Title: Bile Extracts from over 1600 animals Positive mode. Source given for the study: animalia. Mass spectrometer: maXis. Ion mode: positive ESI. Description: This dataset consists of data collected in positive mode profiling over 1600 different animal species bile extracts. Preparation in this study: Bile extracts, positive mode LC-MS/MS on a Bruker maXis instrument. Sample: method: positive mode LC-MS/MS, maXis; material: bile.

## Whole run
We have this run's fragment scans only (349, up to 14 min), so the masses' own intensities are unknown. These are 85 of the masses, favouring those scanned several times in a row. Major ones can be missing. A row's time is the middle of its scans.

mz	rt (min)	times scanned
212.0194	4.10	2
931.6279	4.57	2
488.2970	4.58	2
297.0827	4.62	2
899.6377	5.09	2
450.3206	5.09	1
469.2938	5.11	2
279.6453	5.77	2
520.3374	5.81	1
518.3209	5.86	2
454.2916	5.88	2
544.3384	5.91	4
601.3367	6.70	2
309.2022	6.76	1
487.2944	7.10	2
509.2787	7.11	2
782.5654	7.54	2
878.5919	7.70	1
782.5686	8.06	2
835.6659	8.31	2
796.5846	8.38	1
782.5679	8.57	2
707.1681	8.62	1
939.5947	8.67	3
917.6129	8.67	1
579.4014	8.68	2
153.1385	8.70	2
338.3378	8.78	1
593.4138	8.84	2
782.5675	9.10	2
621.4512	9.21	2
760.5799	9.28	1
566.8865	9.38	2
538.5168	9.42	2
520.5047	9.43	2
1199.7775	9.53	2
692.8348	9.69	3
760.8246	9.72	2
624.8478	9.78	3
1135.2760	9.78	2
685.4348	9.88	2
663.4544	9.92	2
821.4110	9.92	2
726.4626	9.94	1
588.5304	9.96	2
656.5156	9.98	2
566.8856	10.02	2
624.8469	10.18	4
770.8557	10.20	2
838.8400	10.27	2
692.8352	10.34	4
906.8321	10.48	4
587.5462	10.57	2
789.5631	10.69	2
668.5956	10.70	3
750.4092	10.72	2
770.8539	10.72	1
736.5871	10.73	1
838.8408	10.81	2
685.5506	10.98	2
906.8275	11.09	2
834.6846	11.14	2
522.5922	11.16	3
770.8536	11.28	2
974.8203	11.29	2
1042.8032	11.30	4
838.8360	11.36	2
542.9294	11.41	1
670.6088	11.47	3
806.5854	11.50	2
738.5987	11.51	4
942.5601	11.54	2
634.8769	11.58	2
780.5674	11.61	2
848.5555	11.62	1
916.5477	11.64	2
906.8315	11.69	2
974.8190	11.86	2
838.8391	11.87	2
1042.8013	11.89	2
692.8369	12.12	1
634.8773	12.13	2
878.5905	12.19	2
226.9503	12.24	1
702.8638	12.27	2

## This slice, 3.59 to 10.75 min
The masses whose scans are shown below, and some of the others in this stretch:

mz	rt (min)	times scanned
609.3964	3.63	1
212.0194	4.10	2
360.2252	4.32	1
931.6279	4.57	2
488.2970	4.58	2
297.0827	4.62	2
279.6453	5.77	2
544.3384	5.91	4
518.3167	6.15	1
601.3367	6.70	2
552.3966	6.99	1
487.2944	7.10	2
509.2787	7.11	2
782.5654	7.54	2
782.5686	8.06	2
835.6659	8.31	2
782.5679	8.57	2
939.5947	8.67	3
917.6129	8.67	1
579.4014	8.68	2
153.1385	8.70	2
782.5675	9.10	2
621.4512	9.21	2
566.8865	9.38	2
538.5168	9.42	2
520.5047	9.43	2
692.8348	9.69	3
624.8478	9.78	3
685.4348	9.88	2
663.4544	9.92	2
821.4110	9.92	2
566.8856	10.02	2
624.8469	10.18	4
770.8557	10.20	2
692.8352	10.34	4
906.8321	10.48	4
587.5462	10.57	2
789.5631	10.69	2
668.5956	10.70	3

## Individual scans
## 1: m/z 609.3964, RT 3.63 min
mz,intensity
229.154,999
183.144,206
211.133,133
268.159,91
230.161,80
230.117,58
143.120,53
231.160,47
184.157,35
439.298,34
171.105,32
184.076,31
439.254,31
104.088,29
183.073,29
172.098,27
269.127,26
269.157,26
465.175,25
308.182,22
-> C30H53N6O7+; most likely C30H52N6O7 as [M+H]+. No structure assigned. A better scan would help confirm this.
Possible structures for C30H52N6O7 [M+H]+ (probability): CCC(C)C(N)C(=O)NC(CC(C)C)C(=O)N1CCCC1C(=O)NC(C(=O)N1CCCC1C(=O)NC(C)C(=O)O)C(C)C 13% | none of these 87%

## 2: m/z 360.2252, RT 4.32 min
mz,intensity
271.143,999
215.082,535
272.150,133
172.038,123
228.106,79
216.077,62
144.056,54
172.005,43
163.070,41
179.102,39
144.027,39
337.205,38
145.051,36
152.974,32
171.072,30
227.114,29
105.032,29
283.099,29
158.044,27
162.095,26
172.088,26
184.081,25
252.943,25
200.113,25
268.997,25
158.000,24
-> Ion formula probably C20H30N3O3+.
Possible structures for C20H29N3O3 [M+H]+ (probability): CCCCOc1cc(C(=O)NCC[N+]([O-])(CC)CC)c2ccccc2n1 10% | none of these 90%

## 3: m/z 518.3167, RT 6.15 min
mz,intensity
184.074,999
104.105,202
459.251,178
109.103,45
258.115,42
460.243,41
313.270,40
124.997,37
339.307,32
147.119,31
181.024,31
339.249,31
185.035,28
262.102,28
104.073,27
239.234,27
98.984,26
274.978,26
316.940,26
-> The ion is C24H50NNaO7P+. Likely class: Glycerophospholipids.

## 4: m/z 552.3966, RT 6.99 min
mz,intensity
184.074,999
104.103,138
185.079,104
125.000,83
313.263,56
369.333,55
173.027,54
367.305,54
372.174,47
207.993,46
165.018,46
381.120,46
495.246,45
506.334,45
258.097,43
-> C28H59NO7P+; most likely C28H58NO7P as [M+H]+. No structure assigned.

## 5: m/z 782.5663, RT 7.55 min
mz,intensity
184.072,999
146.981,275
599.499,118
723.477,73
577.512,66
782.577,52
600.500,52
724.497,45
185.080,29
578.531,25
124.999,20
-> The ion is C42H82NNaO8P+.

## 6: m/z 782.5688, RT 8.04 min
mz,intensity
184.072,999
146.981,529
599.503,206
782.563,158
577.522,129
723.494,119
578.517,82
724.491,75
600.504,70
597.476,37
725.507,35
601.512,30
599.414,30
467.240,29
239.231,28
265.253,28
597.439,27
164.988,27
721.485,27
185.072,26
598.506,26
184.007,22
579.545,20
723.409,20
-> The ion is C42H82NNaO8P+. Likely class: Glycerophospholipids.

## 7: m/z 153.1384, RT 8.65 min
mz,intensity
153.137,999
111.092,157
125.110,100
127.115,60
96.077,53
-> The ion is C9H17N2+. A better scan would help confirm this.

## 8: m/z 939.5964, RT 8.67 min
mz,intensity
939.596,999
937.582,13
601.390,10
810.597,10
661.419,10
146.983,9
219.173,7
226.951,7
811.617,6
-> Ion formula probably C49H89NaO13P+. A better scan would help confirm this.

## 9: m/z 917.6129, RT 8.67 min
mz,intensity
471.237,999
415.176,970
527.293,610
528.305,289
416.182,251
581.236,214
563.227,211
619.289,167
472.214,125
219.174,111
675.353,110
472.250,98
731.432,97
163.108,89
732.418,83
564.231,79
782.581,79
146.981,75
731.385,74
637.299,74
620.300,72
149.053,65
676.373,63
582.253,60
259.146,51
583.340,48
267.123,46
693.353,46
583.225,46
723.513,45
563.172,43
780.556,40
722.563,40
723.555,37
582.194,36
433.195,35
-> [M+H]+ of C56H84O10; best candidate, uncertain: CC(C)(C)c1cc(CCC(=O)OCC(CO)(COC(=O)CCc2cc(C(C)(C)C)c(O)c(C(C)(C)C)c2)COC(=O)CCc2cc(C(C)(C)C)c(O)c(C(C)(C)C)c2)cc(C(C)(C)C)c1O. A better scan would help confirm this.
Possible structures for C56H84O10 [M+H]+ (probability): CC(C)(C)c1cc(CCC(=O)OCC(CO)(COC(=O)CCc2cc(C(C)(C)C)c(O)c(C(C)(C)C)c2)COC(=O)CCc2cc(C(C)(C)C)c(O)c(C(C)(C)C)c2)cc(C(C)(C)C)c1O 67% | none of these 33%

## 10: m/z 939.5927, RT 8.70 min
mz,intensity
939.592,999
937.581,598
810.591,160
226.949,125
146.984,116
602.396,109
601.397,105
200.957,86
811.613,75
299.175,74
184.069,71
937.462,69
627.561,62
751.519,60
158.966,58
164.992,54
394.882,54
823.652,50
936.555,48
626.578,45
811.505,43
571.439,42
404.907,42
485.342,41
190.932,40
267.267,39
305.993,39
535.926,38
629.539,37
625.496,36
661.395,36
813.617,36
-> Appears at about the same time as scan 9, and the two masses fit one molecule, C56H84O10, as [M+H]+ there and [M+Na]+ here. Going by this scan only: Ion formula probably C49H89NaO13P+. A better scan would help confirm this.

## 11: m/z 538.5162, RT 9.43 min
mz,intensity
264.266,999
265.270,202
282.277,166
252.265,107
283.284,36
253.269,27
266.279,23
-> The fragments point to ceramide: Cer 18:1;O2/16:0, C34H67NO3, [M+H]+.

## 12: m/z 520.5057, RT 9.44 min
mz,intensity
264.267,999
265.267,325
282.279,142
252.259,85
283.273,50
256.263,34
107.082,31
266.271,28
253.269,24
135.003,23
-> Comes out with scan 11, and together they fit one molecule, C34H67NO3, as [M+H]+ there and [M+H-H2O]+ here. The fragments point to ceramide: Cer 18:1;O2/16:0, C34H67NO3, [M+H-H2O]+.

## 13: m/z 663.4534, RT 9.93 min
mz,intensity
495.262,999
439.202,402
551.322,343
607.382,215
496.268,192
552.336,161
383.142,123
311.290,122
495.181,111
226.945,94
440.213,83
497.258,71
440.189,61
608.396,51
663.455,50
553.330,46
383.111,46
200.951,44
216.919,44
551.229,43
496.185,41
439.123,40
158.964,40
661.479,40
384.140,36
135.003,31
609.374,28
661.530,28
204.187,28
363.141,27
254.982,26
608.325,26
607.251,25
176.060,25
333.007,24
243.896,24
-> C42H64O4P+; most likely C42H63O4P as [M+H]+. No structure assigned.
Possible structures for C42H63O4P [M+H]+ (probability): Tris(2,4-di-tert-butylphenyl)phosphate, CC(C)(C)c1ccc(OP(=O)(Oc2ccc(C(C)(C)C)cc2C(C)(C)C)Oc2ccc(C(C)(C)C)cc2C(C)(C)C)c(C(C)(C)C)c1 38% | tris(2,6-ditert-butylphenyl) phosphate, CC(C)(C)c1cccc(C(C)(C)C)c1OP(=O)(Oc1c(C(C)(C)C)cccc1C(C)(C)C)Oc1c(C(C)(C)C)cccc1C(C)(C)C 8% | tris(2,5-ditert-butylphenyl) phosphate, CC(C)(C)c1ccc(C(C)(C)C)c(OP(=O)(Oc2cc(C(C)(C)C)ccc2C(C)(C)C)Oc2cc(C(C)(C)C)ccc2C(C)(C)C)c1 7% | tris(2,3-ditert-butylphenyl) phosphate, CC(C)(C)c1cccc(OP(=O)(Oc2cccc(C(C)(C)C)c2C(C)(C)C)Oc2cccc(C(C)(C)C)c2C(C)(C)C)c1C(C)(C)C 4% | none of these 43%

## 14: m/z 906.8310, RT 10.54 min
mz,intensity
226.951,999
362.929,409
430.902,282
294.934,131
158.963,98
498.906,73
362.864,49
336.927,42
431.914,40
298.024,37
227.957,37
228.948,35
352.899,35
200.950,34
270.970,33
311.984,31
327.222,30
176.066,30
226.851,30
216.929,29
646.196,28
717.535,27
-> Reads as salt cluster ion. A better scan would help confirm this.

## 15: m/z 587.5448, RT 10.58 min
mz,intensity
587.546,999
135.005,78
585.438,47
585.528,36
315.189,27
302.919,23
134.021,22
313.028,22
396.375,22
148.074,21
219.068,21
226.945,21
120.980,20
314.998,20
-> Reads as inorganic or metal-containing ion. A better scan would help confirm this.

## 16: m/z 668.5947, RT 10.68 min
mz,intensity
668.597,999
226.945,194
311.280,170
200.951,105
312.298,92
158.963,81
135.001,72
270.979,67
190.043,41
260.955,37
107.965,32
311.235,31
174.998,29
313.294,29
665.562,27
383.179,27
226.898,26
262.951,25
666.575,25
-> Ion formula probably C42H79NNaO3+. Another ion of the same compound would help confirm this.

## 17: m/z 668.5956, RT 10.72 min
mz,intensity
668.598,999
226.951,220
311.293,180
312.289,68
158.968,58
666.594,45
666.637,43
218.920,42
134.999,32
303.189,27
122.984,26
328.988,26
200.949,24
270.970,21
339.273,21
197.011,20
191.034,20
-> Reads as inorganic or metal-containing ion.

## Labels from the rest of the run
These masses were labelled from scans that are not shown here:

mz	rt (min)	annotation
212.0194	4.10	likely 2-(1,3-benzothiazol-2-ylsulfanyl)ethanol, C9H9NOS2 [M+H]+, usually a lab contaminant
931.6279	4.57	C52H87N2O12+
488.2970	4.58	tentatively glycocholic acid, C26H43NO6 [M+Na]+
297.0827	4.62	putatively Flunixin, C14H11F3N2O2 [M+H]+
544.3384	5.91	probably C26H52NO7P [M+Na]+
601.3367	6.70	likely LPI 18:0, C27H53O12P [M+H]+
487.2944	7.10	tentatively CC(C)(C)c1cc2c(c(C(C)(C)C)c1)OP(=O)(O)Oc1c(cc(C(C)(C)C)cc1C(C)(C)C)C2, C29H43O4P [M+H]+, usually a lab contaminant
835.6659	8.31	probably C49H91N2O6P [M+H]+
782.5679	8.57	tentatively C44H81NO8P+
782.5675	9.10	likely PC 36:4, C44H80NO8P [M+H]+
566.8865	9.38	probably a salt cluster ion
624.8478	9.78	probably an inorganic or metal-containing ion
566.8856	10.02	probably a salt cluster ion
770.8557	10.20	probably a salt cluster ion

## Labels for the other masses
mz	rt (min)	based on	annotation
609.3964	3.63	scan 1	probably C30H52N6O7 [M+H]+
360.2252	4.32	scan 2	tentatively C20H30N3O3+
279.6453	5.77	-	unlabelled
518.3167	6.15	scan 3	C24H50NNaO7P+
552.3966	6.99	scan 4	probably C28H58NO7P [M+H]+
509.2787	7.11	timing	probably [M+Na]+ of the molecule that gives 487.2944 (C29H43O4P), usually a lab contaminant
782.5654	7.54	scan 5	C42H82NNaO8P+
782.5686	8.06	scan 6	C42H82NNaO8P+
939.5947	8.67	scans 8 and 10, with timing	tentatively C49H89NaO13P+, though it may just be [M+Na]+ of the molecule that gives 917.6129 (C56H84O10), usually a lab contaminant
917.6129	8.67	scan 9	tentatively CC(C)(C)c1cc(CCC(=O)OCC(CO)(COC(=O)CCc2cc(C(C)(C)C)c(O)c(C(C)(C)C)c2)COC(=O)CCc2cc(C(C)(C)C)c(O)c(C(C)(C)C)c2)cc(C(C)(C)C)c1O, C56H84O10 [M+H]+, usually a lab contaminant
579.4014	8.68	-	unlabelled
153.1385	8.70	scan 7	probably C9H17N2+
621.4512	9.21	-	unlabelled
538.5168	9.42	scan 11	Cer 18:1;O2/16:0, C34H67NO3 [M+H]+
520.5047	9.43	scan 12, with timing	probably [M+H-H2O]+ of the molecule that gives 538.5168 (Cer 18:1;O2/16:0)
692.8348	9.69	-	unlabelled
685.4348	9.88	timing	probably [M+Na]+ of the molecule that gives 663.4544 (C42H63O4P)
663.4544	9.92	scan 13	probably C42H63O4P [M+H]+
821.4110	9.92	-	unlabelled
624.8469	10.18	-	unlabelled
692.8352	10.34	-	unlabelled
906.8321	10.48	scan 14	probably a salt cluster ion
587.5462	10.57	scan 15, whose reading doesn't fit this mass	unlabelled
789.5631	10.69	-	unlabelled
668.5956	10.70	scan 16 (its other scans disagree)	tentatively C42H79NNaO3+

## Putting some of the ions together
- At 7.10 min, 2 masses probably come from one molecule, tentatively CC(C)(C)c1cc2c(c(C(C)(C)C)c1)OP(=O)(O)Oc1c(cc(C(C)(C)C)cc1C(C)(C)C)C2 (C29H43O4P), usually a lab contaminant: 487.2944 [M+H]+ and 509.2787 [M+Na]+.
- At 9.42 min, 2 masses probably come from one molecule, Cer 18:1;O2/16:0 (C34H67NO3): 538.5168 [M+H]+ and 520.5047 [M+H-H2O]+.
- At 9.92 min, 2 masses probably come from one molecule, C42H63O4P: 663.4544 [M+H]+ and 685.4348 [M+Na]+.